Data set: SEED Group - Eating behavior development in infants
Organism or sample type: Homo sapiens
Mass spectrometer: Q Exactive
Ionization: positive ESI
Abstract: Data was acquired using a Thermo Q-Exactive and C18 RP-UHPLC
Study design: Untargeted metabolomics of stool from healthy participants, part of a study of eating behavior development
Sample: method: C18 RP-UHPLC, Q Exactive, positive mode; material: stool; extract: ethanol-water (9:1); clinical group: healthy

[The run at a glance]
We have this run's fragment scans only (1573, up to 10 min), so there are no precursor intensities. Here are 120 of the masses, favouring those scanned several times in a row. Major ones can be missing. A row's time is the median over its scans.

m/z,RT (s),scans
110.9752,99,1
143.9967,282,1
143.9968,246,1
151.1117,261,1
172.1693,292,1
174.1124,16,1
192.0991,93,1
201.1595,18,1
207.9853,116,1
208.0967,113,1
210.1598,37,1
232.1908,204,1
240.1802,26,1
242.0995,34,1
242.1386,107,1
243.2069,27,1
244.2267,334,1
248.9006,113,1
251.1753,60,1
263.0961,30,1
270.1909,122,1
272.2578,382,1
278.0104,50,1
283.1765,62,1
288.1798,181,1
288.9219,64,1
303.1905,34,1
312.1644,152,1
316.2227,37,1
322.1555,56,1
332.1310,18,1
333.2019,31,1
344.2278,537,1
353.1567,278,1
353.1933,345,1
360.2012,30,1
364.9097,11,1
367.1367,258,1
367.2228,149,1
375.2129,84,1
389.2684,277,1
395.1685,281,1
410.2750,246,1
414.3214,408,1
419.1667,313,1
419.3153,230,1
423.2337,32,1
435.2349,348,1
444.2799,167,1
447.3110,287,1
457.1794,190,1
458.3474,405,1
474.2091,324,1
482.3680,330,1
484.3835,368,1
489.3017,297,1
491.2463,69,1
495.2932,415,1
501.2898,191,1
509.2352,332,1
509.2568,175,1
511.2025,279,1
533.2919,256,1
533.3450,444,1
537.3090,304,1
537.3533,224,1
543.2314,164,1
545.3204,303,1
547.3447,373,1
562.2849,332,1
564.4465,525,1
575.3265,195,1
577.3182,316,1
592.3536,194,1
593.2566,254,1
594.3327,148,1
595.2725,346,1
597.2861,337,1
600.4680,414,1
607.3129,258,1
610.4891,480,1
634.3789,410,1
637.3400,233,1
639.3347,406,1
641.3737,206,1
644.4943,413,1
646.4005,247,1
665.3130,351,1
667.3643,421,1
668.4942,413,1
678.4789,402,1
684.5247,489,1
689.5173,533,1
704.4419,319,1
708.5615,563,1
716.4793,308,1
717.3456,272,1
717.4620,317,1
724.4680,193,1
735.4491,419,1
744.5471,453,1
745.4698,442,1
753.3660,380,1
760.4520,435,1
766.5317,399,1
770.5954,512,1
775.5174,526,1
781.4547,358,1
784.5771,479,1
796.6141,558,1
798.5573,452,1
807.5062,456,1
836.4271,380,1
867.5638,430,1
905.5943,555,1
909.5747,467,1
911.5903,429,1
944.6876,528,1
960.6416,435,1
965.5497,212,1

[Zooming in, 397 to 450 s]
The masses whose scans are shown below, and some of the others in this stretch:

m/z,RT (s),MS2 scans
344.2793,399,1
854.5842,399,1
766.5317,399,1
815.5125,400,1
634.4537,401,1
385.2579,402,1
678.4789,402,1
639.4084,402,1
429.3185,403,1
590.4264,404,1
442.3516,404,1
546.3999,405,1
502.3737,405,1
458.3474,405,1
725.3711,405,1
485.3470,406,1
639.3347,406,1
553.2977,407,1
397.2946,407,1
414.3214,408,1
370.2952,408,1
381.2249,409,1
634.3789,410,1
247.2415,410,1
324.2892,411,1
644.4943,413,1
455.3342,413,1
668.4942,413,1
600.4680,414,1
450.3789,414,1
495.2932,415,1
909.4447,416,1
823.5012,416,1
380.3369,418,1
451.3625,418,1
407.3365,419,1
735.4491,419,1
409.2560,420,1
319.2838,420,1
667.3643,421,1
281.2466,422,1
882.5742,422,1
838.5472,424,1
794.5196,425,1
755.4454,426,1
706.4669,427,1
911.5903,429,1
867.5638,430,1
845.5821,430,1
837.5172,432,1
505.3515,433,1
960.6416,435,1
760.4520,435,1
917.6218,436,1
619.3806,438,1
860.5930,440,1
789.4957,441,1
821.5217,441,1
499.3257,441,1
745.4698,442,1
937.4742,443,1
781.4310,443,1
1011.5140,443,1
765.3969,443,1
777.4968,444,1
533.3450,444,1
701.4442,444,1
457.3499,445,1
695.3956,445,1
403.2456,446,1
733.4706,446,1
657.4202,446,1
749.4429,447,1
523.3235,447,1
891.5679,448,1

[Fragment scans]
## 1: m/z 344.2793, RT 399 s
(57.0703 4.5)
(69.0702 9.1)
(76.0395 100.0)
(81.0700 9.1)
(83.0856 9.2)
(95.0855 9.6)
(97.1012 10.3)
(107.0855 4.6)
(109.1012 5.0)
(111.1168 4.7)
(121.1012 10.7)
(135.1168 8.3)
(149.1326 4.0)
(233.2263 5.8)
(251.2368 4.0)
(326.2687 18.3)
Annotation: Composition C19H38NO4+; not identified further. Estimated probability 1.00.
Peaks: m/z 326.2687 C19H36NO3+ (loss of H2O) | m/z 251.2368 C17H31O+ (loss of C2H7NO3) | m/z 233.2263 C17H29+ | m/z 149.1326 C11H17+ | m/z 135.1168 C10H15+ | m/z 121.1012 C9H13+ | m/z 111.1168 C8H15+ | m/z 109.1012 C8H13+ | m/z 107.0855 C8H11+ | m/z 97.1012 C7H13+ | m/z 95.0855 C7H11+ | m/z 83.0856 C6H11+ | m/z 81.0700 C6H9+ | m/z 76.0395 C2H6NO2+ | m/z 69.0702 C5H9+ | m/z 57.0703 C4H9+

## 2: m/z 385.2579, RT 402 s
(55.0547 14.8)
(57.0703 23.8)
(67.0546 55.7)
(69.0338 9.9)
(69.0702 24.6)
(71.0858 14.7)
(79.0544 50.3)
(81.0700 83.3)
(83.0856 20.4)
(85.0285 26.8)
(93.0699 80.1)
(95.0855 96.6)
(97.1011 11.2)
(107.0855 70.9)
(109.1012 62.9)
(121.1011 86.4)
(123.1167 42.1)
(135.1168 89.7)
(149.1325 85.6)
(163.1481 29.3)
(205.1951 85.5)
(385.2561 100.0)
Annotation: Likely formula C21H36O6 ([M+H]+, ion C21H37O6+). Estimated probability 0.85.
Peaks: m/z 385.2561 C21H37O6+ (precursor) | m/z 205.1951 C15H25+ | m/z 163.1481 C12H19+ | m/z 149.1325 C11H17+ | m/z 135.1168 C10H15+ | m/z 123.1167 C9H15+ | m/z 121.1011 C9H13+ | m/z 109.1012 C8H13+ | m/z 107.0855 C8H11+ | m/z 97.1011 C7H13+ | m/z 95.0855 C7H11+ | m/z 93.0699 C7H9+ | m/z 85.0285 C4H5O2+ | m/z 83.0856 C6H11+ | m/z 81.0700 C6H9+ | m/z 79.0544 C6H7+ | m/z 71.0858 C5H11+ | m/z 69.0702 C5H9+ | m/z 69.0338 C4H5O+ | m/z 67.0546 C5H7+ | m/z 57.0703 C4H9+ | m/z 55.0547 C4H7+

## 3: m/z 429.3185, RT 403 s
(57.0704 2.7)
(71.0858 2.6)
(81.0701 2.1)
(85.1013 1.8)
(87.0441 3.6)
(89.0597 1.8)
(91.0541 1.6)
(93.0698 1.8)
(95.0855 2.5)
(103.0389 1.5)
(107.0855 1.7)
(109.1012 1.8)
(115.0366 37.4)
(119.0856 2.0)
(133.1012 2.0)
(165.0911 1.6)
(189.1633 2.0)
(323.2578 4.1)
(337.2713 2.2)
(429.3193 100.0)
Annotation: Ion formula probably C22H46NaO6+. Estimated probability 0.60.
Peaks: m/z 429.3193 C22H46NaO6+ (precursor) | m/z 337.2713 C19H38NaO3+ (loss of C3H8O3) | m/z 323.2578 C20H35O3+ | m/z 189.1633 C14H21+ | m/z 165.0911 C10H13O2+ | m/z 119.0856 C9H11+ | m/z 115.0366 C3H8NaO3+ | m/z 109.1012 C8H13+ | m/z 107.0855 C8H11+ | m/z 103.0389 C4H7O3+ | m/z 95.0855 C7H11+ | m/z 93.0698 C7H9+ | m/z 91.0541 C7H7+ | m/z 87.0441 C4H7O2+ | m/z 85.1013 C6H13+ | m/z 81.0701 C6H9+ | m/z 71.0858 C5H11+ | m/z 57.0704 C4H9+

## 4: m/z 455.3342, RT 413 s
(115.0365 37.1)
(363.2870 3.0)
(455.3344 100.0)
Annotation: Composition C24H48NaO6+; not identified further. Estimated probability 0.99.
Peaks: m/z 455.3344 C24H48NaO6+ (precursor) | m/z 363.2870 C21H40NaO3+ (loss of C3H8O3) | m/z 115.0365 C3H8NaO3+

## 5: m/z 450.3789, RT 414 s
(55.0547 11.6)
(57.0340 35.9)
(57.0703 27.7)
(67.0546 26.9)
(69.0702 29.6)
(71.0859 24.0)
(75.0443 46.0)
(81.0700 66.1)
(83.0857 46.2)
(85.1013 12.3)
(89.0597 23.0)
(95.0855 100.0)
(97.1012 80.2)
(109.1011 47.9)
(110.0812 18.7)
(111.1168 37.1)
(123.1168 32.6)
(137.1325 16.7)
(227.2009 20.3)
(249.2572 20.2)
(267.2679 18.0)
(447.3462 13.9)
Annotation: Likely formula C24H48O6 ([M+NH4]+, ion C24H52NO6+). Estimated probability 0.96. Likely class: Fatty Acyls.
Peaks: m/z 227.2009 C14H27O2+ | m/z 137.1325 C10H17+ | m/z 123.1168 C9H15+ | m/z 111.1168 C8H15+ | m/z 109.1011 C8H13+ | m/z 97.1012 C7H13+ | m/z 95.0855 C7H11+ | m/z 85.1013 C6H13+ | m/z 83.0857 C6H11+ | m/z 81.0700 C6H9+ | m/z 75.0443 C3H7O2+ | m/z 71.0859 C5H11+ | m/z 69.0702 C5H9+ | m/z 67.0546 C5H7+ | m/z 57.0703 C4H9+ | m/z 57.0340 C3H5O+ | m/z 55.0547 C4H7+

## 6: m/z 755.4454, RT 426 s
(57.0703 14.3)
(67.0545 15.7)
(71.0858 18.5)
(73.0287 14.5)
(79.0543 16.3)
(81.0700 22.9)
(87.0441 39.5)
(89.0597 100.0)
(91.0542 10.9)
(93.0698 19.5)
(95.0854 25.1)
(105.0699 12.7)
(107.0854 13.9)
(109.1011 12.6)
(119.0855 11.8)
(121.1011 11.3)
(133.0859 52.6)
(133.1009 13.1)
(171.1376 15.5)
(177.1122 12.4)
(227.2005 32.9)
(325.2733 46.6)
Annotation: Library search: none. Formula: undetermined. Fragments with one fitting formula: 171.1376 C10H19O2+, 121.1011 C9H13+, 119.0855 C9H11+, 109.1011 C8H13+, 107.0854 C8H11+, 105.0699 C8H9+, 95.0854 C7H11+, 93.0698 C7H9+, 91.0542 C7H7+, 89.0597 C4H9O2+, 87.0441 C4H7O2+, 81.0700 C6H9+, 79.0543 C6H7+, 73.0287 C3H5O2+, 71.0858 C5H11+, 67.0545 C5H7+, 57.0703 C4H9+. Possible markers: 89.0597 (polyethylene glycol unit).

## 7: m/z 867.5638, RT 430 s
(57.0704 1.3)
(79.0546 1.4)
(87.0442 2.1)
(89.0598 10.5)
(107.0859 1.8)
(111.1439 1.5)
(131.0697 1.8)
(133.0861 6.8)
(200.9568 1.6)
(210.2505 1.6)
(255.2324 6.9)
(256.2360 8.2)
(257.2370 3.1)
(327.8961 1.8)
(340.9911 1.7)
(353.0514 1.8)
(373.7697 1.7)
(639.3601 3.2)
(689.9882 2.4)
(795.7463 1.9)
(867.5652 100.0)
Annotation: [M+Na]+ of C42H84O16; a weak lead is CCCCCCCCCCCCCC(=O)OCCOCCOCCOCCOCCOCCOCCOCCOCCOCCOCCOCCOCCOCCO or something close to it. Another ion of the same compound would help confirm this. Estimated probability 0.56.
Peaks: m/z 867.5652 C42H84NaO16+ (precursor) | m/z 255.2324 C16H31O2+ | m/z 131.0697 C6H11O3+ | m/z 107.0859 C8H11+ | m/z 89.0598 C4H9O2+ | m/z 87.0442 C4H7O2+ | m/z 79.0546 C6H7+ | m/z 57.0704 C4H9+

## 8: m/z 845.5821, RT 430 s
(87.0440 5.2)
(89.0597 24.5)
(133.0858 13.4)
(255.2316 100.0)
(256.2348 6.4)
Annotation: Elutes with scan 7, and the two masses fit one molecule, C42H84O16, as [M+Na]+ there and [M+H]+ here. [M+H]+ of C42H84O16; a weak lead is CCCCCCCCCCCCCC(=O)OCCOCCOCCOCCOCCOCCOCCOCCOCCOCCOCCOCCOCCOCCO or something close to it. Estimated probability 0.60.
Peaks: m/z 255.2316 C16H31O2+ | m/z 89.0597 C4H9O2+ | m/z 87.0440 C4H7O2+

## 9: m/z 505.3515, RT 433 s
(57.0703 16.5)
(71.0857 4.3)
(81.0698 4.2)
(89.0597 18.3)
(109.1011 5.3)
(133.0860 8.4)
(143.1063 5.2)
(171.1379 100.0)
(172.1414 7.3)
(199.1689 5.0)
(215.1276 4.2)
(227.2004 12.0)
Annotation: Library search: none. Ranked ion formulas (unconfirmed): C30H49O6+ 0.87. The first would be C30H48O6 as [M+H]+. Assuming C30H49O6+: assigned product ions: 227.2004 C14H27O2+, 215.1276 C11H19O4+, 199.1689 C12H23O2+, 171.1379 C10H19O2+, 143.1063 C8H15O2+, 109.1011 C8H13+, 81.0698 C6H9+, 71.0857 C5H11+, 57.0703 C4H9+.

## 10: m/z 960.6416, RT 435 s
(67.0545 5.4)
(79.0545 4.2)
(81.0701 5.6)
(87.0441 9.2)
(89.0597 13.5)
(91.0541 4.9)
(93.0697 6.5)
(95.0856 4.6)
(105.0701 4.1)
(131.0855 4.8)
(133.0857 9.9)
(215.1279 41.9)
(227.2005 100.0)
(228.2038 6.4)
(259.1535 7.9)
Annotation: Ion formula probably C47H94NO18+. Estimated probability 0.54.
Possible structures for C47H90O18 [M+NH4]+ (probability): 0.14 CCCCCCCCCCCC(=O)OCCOCCOCCOCCOCCOCCOCCOCCOCCOCCOCCOCCOCCOC(=O)CCCCCCCC(=O)O (in silico) | 0.86 other
Peaks: m/z 259.1535 C13H23O5+ | m/z 227.2005 C14H27O2+ | m/z 215.1279 C11H19O4+ | m/z 131.0855 C10H11+ | m/z 105.0701 C8H9+ | m/z 95.0856 C7H11+ | m/z 93.0697 C7H9+ | m/z 91.0541 C7H7+ | m/z 89.0597 C4H9O2+ | m/z 87.0441 C4H7O2+ | m/z 81.0701 C6H9+ | m/z 79.0545 C6H7+ | m/z 67.0545 C5H7+

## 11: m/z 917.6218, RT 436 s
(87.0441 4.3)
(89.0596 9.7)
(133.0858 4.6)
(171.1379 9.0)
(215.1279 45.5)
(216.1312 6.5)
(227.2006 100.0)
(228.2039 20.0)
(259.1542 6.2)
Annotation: Ion formula probably C45H90NO17+. What was isolated is the M+1 isotope of that ion. Estimated probability 0.71.

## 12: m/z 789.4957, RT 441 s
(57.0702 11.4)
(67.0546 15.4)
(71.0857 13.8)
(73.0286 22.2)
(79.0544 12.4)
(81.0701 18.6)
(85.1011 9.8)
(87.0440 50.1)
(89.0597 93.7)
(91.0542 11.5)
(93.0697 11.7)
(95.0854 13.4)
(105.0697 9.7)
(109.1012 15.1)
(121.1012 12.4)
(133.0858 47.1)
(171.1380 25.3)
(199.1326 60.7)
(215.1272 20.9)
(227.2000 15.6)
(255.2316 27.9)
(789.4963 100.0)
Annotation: Likely formula C39H74O14 ([M+Na]+, ion C39H74NaO14+). Another ion of the same compound would help confirm this. Estimated probability 0.81.
Peaks: m/z 789.4963 C39H74NaO14+ (precursor) | m/z 255.2316 C16H31O2+ | m/z 227.2000 C14H27O2+ | m/z 215.1272 C11H19O4+ | m/z 199.1326 C11H19O3+ | m/z 171.1380 C10H19O2+ | m/z 121.1012 C9H13+ | m/z 109.1012 C8H13+ | m/z 105.0697 C8H9+ | m/z 95.0854 C7H11+ | m/z 93.0697 C7H9+ | m/z 91.0542 C7H7+ | m/z 89.0597 C4H9O2+ | m/z 87.0440 C4H7O2+ | m/z 85.1011 C6H13+ | m/z 81.0701 C6H9+ | m/z 79.0544 C6H7+ | m/z 73.0286 C3H5O2+ | m/z 71.0857 C5H11+ | m/z 67.0546 C5H7+ | m/z 57.0702 C4H9+

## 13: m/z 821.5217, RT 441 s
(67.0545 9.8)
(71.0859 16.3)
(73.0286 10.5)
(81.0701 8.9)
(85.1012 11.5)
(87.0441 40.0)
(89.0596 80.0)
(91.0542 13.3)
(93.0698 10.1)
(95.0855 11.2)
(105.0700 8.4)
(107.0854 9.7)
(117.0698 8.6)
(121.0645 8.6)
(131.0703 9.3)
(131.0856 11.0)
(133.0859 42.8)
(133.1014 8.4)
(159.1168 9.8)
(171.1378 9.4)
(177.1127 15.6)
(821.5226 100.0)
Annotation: [M+Na]+ of C40H78O15; a weak lead is CCCCCCCC(=O)OCCOCCOCCOCCOCCOCCOCCOCCOCCOCCOCCOCCOC(=O)CCCCCCC or something close to it. Another ion of the same compound would help confirm this. Estimated probability 0.51.
Peaks: m/z 821.5226 C40H78NaO15+ (precursor) | m/z 177.1127 C8H17O4+ | m/z 171.1378 C10H19O2+ | m/z 159.1168 C12H15+ | m/z 131.0856 C10H11+ | m/z 131.0703 C6H11O3+ | m/z 121.0645 C8H9O+ | m/z 117.0698 C9H9+ | m/z 107.0854 C8H11+ | m/z 105.0700 C8H9+ | m/z 95.0855 C7H11+ | m/z 93.0698 C7H9+ | m/z 91.0542 C7H7+ | m/z 89.0596 C4H9O2+ | m/z 87.0441 C4H7O2+ | m/z 85.1012 C6H13+ | m/z 81.0701 C6H9+ | m/z 73.0286 C3H5O2+ | m/z 71.0859 C5H11+ | m/z 67.0545 C5H7+

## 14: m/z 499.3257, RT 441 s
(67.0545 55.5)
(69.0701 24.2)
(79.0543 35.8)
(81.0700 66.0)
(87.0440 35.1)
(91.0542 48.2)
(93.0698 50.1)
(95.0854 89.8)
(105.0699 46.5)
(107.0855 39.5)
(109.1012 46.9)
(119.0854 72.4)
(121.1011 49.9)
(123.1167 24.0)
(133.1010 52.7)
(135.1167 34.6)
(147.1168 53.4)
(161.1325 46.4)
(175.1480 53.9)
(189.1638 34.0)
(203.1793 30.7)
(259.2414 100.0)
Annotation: Ion formula probably C27H47O8+. Estimated probability 0.56.
Peaks: m/z 259.2414 C19H31+ | m/z 203.1793 C15H23+ | m/z 189.1638 C14H21+ | m/z 175.1480 C13H19+ | m/z 161.1325 C12H17+ | m/z 147.1168 C11H15+ | m/z 135.1167 C10H15+ | m/z 123.1167 C9H15+ | m/z 121.1011 C9H13+ | m/z 119.0854 C9H11+ | m/z 109.1012 C8H13+ | m/z 107.0855 C8H11+ | m/z 105.0699 C8H9+ | m/z 95.0854 C7H11+ | m/z 93.0698 C7H9+ | m/z 91.0542 C7H7+ | m/z 87.0440 C4H7O2+ | m/z 81.0700 C6H9+ | m/z 79.0543 C6H7+ | m/z 69.0701 C5H9+ | m/z 67.0545 C5H7+

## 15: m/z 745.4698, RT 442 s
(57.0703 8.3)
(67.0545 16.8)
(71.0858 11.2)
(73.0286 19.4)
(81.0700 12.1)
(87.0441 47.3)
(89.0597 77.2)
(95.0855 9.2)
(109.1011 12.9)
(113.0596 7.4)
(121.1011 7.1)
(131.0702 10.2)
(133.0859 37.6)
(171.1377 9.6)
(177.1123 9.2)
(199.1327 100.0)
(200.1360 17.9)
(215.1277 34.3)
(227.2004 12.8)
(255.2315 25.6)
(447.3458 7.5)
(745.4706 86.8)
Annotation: Likely formula C37H70O13 ([M+Na]+, ion C37H70NaO13+). Another ion of the same compound would help confirm this. Estimated probability 0.78.
Peaks: m/z 745.4706 C37H70NaO13+ (precursor) | m/z 447.3458 C26H48NaO4+ | m/z 255.2315 C16H31O2+ | m/z 227.2004 C14H27O2+ | m/z 215.1277 C11H19O4+ | m/z 199.1327 C11H19O3+ | m/z 177.1123 C8H17O4+ | m/z 171.1377 C10H19O2+ | m/z 131.0702 C6H11O3+ | m/z 121.1011 C9H13+ | m/z 113.0596 C6H9O2+ | m/z 109.1011 C8H13+ | m/z 95.0855 C7H11+ | m/z 89.0597 C4H9O2+ | m/z 87.0441 C4H7O2+ | m/z 81.0700 C6H9+ | m/z 73.0286 C3H5O2+ | m/z 71.0858 C5H11+ | m/z 67.0545 C5H7+ | m/z 57.0703 C4H9+

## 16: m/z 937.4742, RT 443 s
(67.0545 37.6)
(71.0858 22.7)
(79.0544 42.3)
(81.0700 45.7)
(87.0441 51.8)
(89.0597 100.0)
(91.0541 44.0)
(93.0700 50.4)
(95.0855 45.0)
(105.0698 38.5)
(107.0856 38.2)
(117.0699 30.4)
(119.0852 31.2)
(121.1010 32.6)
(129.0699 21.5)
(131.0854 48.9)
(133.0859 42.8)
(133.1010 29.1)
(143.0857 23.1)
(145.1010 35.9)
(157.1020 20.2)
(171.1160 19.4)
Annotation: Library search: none. Formula: undetermined. Fragments with one fitting formula: 145.1010 C11H13+, 143.0857 C11H11+, 131.0854 C10H11+, 129.0699 C10H9+, 121.1010 C9H13+, 119.0852 C9H11+, 117.0699 C9H9+, 107.0856 C8H11+, 105.0698 C8H9+, 95.0855 C7H11+, 93.0700 C7H9+, 91.0541 C7H7+, 89.0597 C4H9O2+, 87.0441 C4H7O2+, 81.0700 C6H9+, 79.0544 C6H7+, 71.0858 C5H11+, 67.0545 C5H7+. Possible markers: 91.0541 (benzyl or tropylium), 89.0597 (polyethylene glycol unit).

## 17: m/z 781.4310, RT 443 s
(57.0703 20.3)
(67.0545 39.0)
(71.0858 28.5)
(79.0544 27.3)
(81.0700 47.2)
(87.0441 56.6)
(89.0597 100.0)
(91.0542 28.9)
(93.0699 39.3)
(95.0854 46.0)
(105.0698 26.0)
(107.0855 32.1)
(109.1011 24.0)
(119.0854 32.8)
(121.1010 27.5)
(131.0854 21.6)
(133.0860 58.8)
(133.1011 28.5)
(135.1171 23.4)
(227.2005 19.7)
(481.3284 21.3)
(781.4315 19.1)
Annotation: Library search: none. Formula: undetermined. Fragments with one fitting formula: 135.1171 C10H15+, 131.0854 C10H11+, 121.1010 C9H13+, 119.0854 C9H11+, 109.1011 C8H13+, 107.0855 C8H11+, 105.0698 C8H9+, 95.0854 C7H11+, 93.0699 C7H9+, 91.0542 C7H7+, 89.0597 C4H9O2+, 87.0441 C4H7O2+, 81.0700 C6H9+, 79.0544 C6H7+, 71.0858 C5H11+, 67.0545 C5H7+, 57.0703 C4H9+. Possible markers: 91.0542 (benzyl or tropylium), 89.0597 (polyethylene glycol unit).

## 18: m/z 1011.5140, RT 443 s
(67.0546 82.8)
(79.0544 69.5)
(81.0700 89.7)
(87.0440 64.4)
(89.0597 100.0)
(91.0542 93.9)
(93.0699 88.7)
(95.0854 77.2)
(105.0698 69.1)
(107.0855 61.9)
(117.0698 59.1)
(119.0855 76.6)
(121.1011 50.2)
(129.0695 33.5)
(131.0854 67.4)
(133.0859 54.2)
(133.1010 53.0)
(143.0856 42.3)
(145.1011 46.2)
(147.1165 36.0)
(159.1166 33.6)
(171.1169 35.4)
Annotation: Likely formula C49H80O20 ([M+Na]+, ion C49H80NaO20+). Another ion of the same compound would help confirm this. Estimated probability 0.70.
Peaks: m/z 171.1169 C13H15+ | m/z 159.1166 C12H15+ | m/z 147.1165 C11H15+ | m/z 145.1011 C11H13+ | m/z 143.0856 C11H11+ | m/z 131.0854 C10H11+ | m/z 129.0695 C10H9+ | m/z 121.1011 C9H13+ | m/z 119.0855 C9H11+ | m/z 117.0698 C9H9+ | m/z 107.0855 C8H11+ | m/z 105.0698 C8H9+ | m/z 95.0854 C7H11+ | m/z 93.0699 C7H9+ | m/z 91.0542 C7H7+ | m/z 89.0597 C4H9O2+ | m/z 87.0440 C4H7O2+ | m/z 81.0700 C6H9+ | m/z 79.0544 C6H7+ | m/z 67.0546 C5H7+

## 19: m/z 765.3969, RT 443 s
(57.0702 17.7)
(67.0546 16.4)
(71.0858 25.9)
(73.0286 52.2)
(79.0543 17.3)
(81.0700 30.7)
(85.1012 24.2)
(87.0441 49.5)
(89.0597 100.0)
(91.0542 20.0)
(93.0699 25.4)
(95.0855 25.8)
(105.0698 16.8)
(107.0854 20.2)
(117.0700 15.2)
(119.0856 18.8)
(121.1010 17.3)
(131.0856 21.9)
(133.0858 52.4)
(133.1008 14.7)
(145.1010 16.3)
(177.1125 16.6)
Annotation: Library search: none. Formula: undetermined. Fragments with one fitting formula: 145.1010 C11H13+, 131.0856 C10H11+, 121.1010 C9H13+, 119.0856 C9H11+, 117.0700 C9H9+, 107.0854 C8H11+, 105.0698 C8H9+, 95.0855 C7H11+, 93.0699 C7H9+, 91.0542 C7H7+, 89.0597 C4H9O2+, 87.0441 C4H7O2+, 85.1012 C6H13+, 81.0700 C6H9+, 79.0543 C6H7+, 73.0286 C3H5O2+, 71.0858 C5H11+, 67.0546 C5H7+, 57.0702 C4H9+. Possible markers: 91.0542 (benzyl or tropylium), 89.0597 (polyethylene glycol unit).

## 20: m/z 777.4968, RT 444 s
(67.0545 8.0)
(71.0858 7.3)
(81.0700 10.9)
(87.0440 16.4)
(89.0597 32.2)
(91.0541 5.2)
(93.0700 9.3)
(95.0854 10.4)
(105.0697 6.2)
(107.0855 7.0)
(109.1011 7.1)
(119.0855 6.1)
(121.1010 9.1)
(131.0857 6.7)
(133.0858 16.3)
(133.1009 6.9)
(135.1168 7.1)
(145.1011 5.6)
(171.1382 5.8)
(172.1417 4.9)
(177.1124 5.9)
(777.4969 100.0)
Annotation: [M+Na]+ of C38H74O14; a weak lead is CCCCCCCC(=O)OCCOCCOCCOCCOCCOCCOCCOCCOCCOCCOCCOC(=O)CCCCCCC or something close to it. Another ion of the same compound would help confirm this. Estimated probability 0.51.
Peaks: m/z 777.4969 C38H74NaO14+ (precursor) | m/z 177.1124 C8H17O4+ | m/z 171.1382 C10H19O2+ | m/z 145.1011 C11H13+ | m/z 135.1168 C10H15+ | m/z 131.0857 C10H11+ | m/z 121.1010 C9H13+ | m/z 119.0855 C9H11+ | m/z 109.1011 C8H13+ | m/z 107.0855 C8H11+ | m/z 105.0697 C8H9+ | m/z 95.0854 C7H11+ | m/z 93.0700 C7H9+ | m/z 91.0541 C7H7+ | m/z 89.0597 C4H9O2+ | m/z 87.0440 C4H7O2+ | m/z 81.0700 C6H9+ | m/z 71.0858 C5H11+ | m/z 67.0545 C5H7+

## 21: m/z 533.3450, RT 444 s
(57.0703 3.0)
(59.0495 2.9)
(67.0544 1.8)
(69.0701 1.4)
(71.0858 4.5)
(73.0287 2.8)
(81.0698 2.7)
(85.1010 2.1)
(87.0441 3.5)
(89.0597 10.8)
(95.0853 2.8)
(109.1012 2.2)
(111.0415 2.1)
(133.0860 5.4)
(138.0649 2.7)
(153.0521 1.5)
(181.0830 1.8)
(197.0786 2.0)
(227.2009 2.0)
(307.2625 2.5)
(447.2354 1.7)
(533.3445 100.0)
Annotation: Ion formula probably C29H50NaO7+. Another ion of the same compound would help confirm this. Estimated probability 0.69.
Peaks: m/z 533.3445 C29H50NaO7+ (precursor) | m/z 447.2354 C23H36NaO7+ (loss of C6H14) | m/z 307.2625 C20H35O2+ | m/z 227.2009 C14H27O2+ | m/z 197.0786 C8H14NaO4+ | m/z 181.0830 C8H14NaO3+ | m/z 153.0521 C6H10NaO3+ | m/z 111.0415 C4H8NaO2+ | m/z 109.1012 C8H13+ | m/z 95.0853 C7H11+ | m/z 87.0441 C4H7O2+ | m/z 85.1010 C6H13+ | m/z 81.0698 C6H9+ | m/z 73.0287 C3H5O2+ | m/z 71.0858 C5H11+ | m/z 69.0701 C5H9+ | m/z 67.0544 C5H7+ | m/z 59.0495 C3H7O+ | m/z 57.0703 C4H9+

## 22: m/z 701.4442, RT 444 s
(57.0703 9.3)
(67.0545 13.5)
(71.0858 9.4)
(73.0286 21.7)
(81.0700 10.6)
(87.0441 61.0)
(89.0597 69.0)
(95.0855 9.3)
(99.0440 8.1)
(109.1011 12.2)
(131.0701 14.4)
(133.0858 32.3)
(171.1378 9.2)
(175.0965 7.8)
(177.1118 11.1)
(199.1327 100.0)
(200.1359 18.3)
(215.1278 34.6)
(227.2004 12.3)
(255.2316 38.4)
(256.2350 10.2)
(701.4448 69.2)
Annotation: Likely formula C35H66O12 ([M+Na]+, ion C35H66NaO12+). Another ion of the same compound would help confirm this. Estimated probability 0.87.
Peaks: m/z 701.4448 C35H66NaO12+ (precursor) | m/z 255.2316 C16H31O2+ | m/z 227.2004 C14H27O2+ | m/z 215.1278 C11H19O4+ | m/z 199.1327 C11H19O3+ | m/z 177.1118 C8H17O4+ | m/z 175.0965 C8H15O4+ | m/z 171.1378 C10H19O2+ | m/z 131.0701 C6H11O3+ | m/z 109.1011 C8H13+ | m/z 99.0440 C5H7O2+ | m/z 95.0855 C7H11+ | m/z 89.0597 C4H9O2+ | m/z 87.0441 C4H7O2+ | m/z 81.0700 C6H9+ | m/z 73.0286 C3H5O2+ | m/z 71.0858 C5H11+ | m/z 67.0545 C5H7+ | m/z 57.0703 C4H9+

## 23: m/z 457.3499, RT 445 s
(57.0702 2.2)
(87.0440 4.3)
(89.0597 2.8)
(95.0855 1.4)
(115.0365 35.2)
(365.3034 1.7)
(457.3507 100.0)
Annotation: Ion formula probably C24H50NaO6+. Estimated probability 0.61.
Peaks: m/z 457.3507 C24H50NaO6+ (precursor) | m/z 365.3034 C21H42NaO3+ (loss of C3H8O3) | m/z 115.0365 C3H8NaO3+ | m/z 95.0855 C7H11+ | m/z 87.0440 C4H7O2+ | m/z 57.0702 C4H9+

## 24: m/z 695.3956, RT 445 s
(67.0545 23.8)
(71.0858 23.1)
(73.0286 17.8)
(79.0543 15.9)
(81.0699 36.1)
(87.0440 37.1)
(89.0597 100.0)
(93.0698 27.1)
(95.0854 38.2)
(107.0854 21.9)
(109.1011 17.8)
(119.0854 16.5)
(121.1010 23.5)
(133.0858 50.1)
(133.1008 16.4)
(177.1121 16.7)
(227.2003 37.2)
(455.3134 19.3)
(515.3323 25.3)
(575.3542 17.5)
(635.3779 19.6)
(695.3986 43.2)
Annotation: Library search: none. Ranked ion formulas (unconfirmed): C32H59N2O14+ 0.36. Neutral losses: C6H12O6 to 515.3323. Fragments with one fitting formula: 121.1010 C9H13+, 119.0854 C9H11+, 109.1011 C8H13+, 107.0854 C8H11+, 95.0854 C7H11+, 93.0698 C7H9+, 89.0597 C4H9O2+, 87.0440 C4H7O2+, 81.0699 C6H9+, 79.0543 C6H7+, 73.0286 C3H5O2+, 71.0858 C5H11+, 67.0545 C5H7+. Possible markers: 89.0597 (polyethylene glycol unit).

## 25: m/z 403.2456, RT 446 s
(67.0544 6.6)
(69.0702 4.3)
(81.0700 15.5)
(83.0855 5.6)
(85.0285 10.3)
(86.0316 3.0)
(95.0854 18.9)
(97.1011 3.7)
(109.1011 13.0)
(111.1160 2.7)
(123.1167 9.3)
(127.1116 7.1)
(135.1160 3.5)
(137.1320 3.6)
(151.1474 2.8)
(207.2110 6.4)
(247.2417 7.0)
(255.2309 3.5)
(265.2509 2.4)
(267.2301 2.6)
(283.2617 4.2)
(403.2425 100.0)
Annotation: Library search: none. Ranked ion formulas (unconfirmed): C22H36NaO5+ 0.10. Fragments with one fitting formula: 137.1320 C10H17+, 127.1116 C8H15O+, 123.1167 C9H15+, 109.1011 C8H13+, 97.1011 C7H13+, 95.0854 C7H11+, 85.0285 C4H5O2+, 83.0855 C6H11+, 81.0700 C6H9+, 69.0702 C5H9+, 67.0544 C5H7+.

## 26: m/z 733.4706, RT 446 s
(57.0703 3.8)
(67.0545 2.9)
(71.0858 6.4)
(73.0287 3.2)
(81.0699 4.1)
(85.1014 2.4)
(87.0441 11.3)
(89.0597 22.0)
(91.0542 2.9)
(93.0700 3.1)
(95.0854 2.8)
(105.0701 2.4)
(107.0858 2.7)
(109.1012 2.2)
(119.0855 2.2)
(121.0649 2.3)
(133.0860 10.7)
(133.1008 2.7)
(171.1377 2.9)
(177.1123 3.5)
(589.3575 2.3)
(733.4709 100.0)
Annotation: [M+Na]+ of C36H70O13; a weak lead is CCCCCCCC(=O)OCCOCCOCCOCCOCCOCCOCCOCCOCCOCCOC(=O)C(CC)CCCC or something close to it. Another ion of the same compound would help confirm this. Estimated probability 0.50.
Peaks: m/z 733.4709 C36H70NaO13+ (precursor) | m/z 589.3575 C28H54NaO11+ | m/z 177.1123 C8H17O4+ | m/z 171.1377 C10H19O2+ | m/z 121.0649 C8H9O+ | m/z 119.0855 C9H11+ | m/z 109.1012 C8H13+ | m/z 107.0858 C8H11+ | m/z 105.0701 C8H9+ | m/z 95.0854 C7H11+ | m/z 93.0700 C7H9+ | m/z 91.0542 C7H7+ | m/z 89.0597 C4H9O2+ | m/z 87.0441 C4H7O2+ | m/z 85.1014 C6H13+ | m/z 81.0699 C6H9+ | m/z 73.0287 C3H5O2+ | m/z 71.0858 C5H11+ | m/z 67.0545 C5H7+ | m/z 57.0703 C4H9+

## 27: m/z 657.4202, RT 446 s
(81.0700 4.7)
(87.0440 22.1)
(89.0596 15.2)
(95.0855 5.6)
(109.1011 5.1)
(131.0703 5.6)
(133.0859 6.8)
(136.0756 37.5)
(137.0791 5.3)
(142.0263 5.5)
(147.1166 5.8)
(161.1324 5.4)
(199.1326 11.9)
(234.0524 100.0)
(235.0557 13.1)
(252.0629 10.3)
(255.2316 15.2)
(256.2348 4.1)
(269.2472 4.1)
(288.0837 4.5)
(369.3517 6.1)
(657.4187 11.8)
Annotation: Ion formula probably C33H62NaO11+. Another ion of the same compound would help confirm this. Estimated probability 0.66.
Peaks: m/z 657.4187 C33H62NaO11+ (precursor) | m/z 269.2472 C17H33O2+ | m/z 255.2316 C16H31O2+ | m/z 252.0629 C12H12O6+• | m/z 234.0524 C12H10O5+• | m/z 199.1326 C11H19O3+ | m/z 161.1324 C12H17+ | m/z 147.1166 C11H15+ | m/z 131.0703 C6H11O3+ | m/z 109.1011 C8H13+ | m/z 95.0855 C7H11+ | m/z 89.0596 C4H9O2+ | m/z 87.0440 C4H7O2+ | m/z 81.0700 C6H9+

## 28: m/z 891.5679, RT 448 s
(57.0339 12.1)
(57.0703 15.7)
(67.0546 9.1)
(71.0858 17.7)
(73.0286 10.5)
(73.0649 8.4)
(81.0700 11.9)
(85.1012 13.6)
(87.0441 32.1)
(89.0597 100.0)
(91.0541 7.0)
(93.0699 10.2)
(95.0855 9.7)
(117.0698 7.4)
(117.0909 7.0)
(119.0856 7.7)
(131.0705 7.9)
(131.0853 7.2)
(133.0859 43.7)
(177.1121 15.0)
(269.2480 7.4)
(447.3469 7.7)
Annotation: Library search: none. Formula: undetermined. Fragments with one fitting formula: 131.0853 C10H11+, 131.0705 C6H11O3+, 119.0856 C9H11+, 117.0909 C6H13O2+, 117.0698 C9H9+, 95.0855 C7H11+, 93.0699 C7H9+, 91.0541 C7H7+, 89.0597 C4H9O2+, 87.0441 C4H7O2+, 85.1012 C6H13+, 81.0700 C6H9+, 73.0649 C4H9O+, 73.0286 C3H5O2+, 71.0858 C5H11+, 67.0546 C5H7+, 57.0703 C4H9+, 57.0339 C3H5O+. Possible markers: 89.0597 (polyethylene glycol unit).

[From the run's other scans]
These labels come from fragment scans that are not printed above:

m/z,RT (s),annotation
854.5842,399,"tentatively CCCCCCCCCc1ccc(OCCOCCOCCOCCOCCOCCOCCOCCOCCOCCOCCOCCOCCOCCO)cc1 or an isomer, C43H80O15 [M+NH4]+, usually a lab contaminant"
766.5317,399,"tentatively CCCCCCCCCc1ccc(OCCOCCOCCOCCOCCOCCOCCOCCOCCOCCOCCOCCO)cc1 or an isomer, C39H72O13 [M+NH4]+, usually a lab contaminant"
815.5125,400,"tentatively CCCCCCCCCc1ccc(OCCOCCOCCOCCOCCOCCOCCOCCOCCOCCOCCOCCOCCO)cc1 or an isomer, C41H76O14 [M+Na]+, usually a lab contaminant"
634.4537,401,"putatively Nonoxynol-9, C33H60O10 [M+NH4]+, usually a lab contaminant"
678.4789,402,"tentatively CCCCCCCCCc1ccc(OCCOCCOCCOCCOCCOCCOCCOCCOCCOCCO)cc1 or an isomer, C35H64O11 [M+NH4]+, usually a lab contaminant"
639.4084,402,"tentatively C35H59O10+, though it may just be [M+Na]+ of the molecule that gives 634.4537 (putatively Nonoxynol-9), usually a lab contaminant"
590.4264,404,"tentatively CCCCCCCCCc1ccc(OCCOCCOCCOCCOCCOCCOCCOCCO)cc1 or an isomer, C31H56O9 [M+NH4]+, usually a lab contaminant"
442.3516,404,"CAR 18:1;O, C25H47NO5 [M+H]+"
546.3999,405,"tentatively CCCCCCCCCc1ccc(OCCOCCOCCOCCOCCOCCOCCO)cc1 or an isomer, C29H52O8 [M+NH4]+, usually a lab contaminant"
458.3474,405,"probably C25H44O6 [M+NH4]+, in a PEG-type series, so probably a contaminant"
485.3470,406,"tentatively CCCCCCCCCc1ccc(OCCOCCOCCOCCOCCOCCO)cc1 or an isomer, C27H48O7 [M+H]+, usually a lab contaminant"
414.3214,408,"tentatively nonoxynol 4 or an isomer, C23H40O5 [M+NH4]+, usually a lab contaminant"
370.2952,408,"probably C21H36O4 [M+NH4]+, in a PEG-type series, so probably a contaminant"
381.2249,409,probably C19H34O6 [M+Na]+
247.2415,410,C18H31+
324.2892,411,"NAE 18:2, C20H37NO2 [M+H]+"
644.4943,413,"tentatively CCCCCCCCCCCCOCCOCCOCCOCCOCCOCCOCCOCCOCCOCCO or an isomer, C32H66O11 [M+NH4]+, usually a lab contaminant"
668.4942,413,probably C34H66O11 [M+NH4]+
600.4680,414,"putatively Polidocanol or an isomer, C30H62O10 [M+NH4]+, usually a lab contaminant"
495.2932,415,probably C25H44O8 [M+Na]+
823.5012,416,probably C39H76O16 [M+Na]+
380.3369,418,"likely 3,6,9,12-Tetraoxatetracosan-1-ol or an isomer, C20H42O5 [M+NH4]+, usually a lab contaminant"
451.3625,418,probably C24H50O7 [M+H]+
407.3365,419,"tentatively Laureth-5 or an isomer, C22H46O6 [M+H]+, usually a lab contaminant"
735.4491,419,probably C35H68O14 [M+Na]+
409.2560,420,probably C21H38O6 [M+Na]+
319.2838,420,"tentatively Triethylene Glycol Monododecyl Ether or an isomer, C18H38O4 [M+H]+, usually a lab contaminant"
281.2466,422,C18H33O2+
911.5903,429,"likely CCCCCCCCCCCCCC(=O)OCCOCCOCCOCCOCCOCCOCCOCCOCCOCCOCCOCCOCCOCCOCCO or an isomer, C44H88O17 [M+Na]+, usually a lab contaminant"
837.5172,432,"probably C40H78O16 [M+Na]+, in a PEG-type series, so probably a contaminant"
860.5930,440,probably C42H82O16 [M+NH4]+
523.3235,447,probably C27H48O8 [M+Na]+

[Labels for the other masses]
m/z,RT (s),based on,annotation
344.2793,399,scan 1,C19H38NO4+
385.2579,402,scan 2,probably C21H36O6 [M+H]+
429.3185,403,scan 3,tentatively C22H46NaO6+
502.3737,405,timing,"probably [M+NH4]+ of the molecule that gives 485.3470 (tentatively CCCCCCCCCc1ccc(OCCOCCOCCOCCOCCOCCO)cc1 or an isomer), usually a lab contaminant"
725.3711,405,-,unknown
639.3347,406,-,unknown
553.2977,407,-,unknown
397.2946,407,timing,"probably [M+H]+ of the molecule that gives 414.3214 (tentatively nonoxynol 4 or an isomer), usually a lab contaminant"
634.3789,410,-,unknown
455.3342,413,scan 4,C24H48NaO6+
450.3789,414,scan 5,probably C24H48O6 [M+NH4]+
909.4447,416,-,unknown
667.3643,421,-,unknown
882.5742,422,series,"likely a PEG-type polymer or detergent, one of a series 44.026 Da apart in neutral mass"
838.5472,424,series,"likely a PEG-type polymer or detergent, one of a series 44.026 Da apart in neutral mass"
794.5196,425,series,"likely a PEG-type polymer or detergent, one of a series 44.026 Da apart in neutral mass"
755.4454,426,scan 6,unknown
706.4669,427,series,"likely a PEG-type polymer or detergent, one of a series 44.026 Da apart in neutral mass"
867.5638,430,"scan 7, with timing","probably [M+Na]+ of the molecule that gives 845.5821 (C42H84O16), usually a lab contaminant"
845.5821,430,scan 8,"tentatively CCCCCCCCCCCCCC(=O)OCCOCCOCCOCCOCCOCCOCCOCCOCCOCCOCCOCCOCCOCCO or an isomer, C42H84O16 [M+H]+, usually a lab contaminant"
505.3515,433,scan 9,unknown
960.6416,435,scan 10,tentatively C47H94NO18+
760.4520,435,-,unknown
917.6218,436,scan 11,perhaps an isotope peak of C45H90NO17+
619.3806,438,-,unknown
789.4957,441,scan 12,"probably C39H74O14 [M+Na]+, in a PEG-type series, so probably a contaminant"
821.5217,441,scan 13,"tentatively CCCCCCCC(=O)OCCOCCOCCOCCOCCOCCOCCOCCOCCOCCOCCOCCOC(=O)CCCCCCC or an isomer, C40H78O15 [M+Na]+, usually a lab contaminant"
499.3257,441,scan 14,tentatively C27H47O8+
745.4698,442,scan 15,"probably C37H70O13 [M+Na]+, in a PEG-type series, so probably a contaminant"
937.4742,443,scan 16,unknown
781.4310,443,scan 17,unknown
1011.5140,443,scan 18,probably C49H80O20 [M+Na]+
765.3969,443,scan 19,unknown
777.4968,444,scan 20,"tentatively CCCCCCCC(=O)OCCOCCOCCOCCOCCOCCOCCOCCOCCOCCOCCOC(=O)CCCCCCC or an isomer, C38H74O14 [M+Na]+, usually a lab contaminant"
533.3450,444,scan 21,tentatively C29H50NaO7+
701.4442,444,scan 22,"probably C35H66O12 [M+Na]+, in a PEG-type series, so probably a contaminant"
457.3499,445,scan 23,tentatively C24H50NaO6+
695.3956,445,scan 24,unknown
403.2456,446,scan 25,unknown
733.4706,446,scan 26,"tentatively CCCCCCCC(=O)OCCOCCOCCOCCOCCOCCOCCOCCOCCOCCOC(=O)C(CC)CCCC or an isomer, C36H70O13 [M+Na]+, usually a lab contaminant"
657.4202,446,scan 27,"tentatively C33H62NaO11+, in a PEG-type series, so probably a contaminant"
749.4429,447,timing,"probably [M+K]+ of the molecule that gives 733.4706 (C36H70O13), usually a lab contaminant"
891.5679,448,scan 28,unknown

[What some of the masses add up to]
- At 406 s, 2 masses probably come from one molecule, tentatively CCCCCCCCCc1ccc(OCCOCCOCCOCCOCCOCCO)cc1 or an isomer (C27H48O7), usually a lab contaminant: 485.3470 [M+H]+ and 502.3737 [M+NH4]+.
- At 408 s, 2 masses probably come from one molecule, tentatively nonoxynol 4 or an isomer (C23H40O5), usually a lab contaminant: 414.3214 [M+NH4]+ and 397.2946 [M+H]+.
- At 430 s, 2 masses probably come from one molecule, tentatively CCCCCCCCCCCCCC(=O)OCCOCCOCCOCCOCCOCCOCCOCCOCCOCCOCCOCCOCCOCCO or an isomer (C42H84O16), usually a lab contaminant: 845.5821 [M+H]+ and 867.5638 [M+Na]+.
- At 446 s, 2 masses probably come from one molecule, tentatively CCCCCCCC(=O)OCCOCCOCCOCCOCCOCCOCCOCCOCCOCCOC(=O)C(CC)CCCC or an isomer (C36H70O13), usually a lab contaminant: 733.4706 [M+Na]+ and 749.4429 [M+K]+.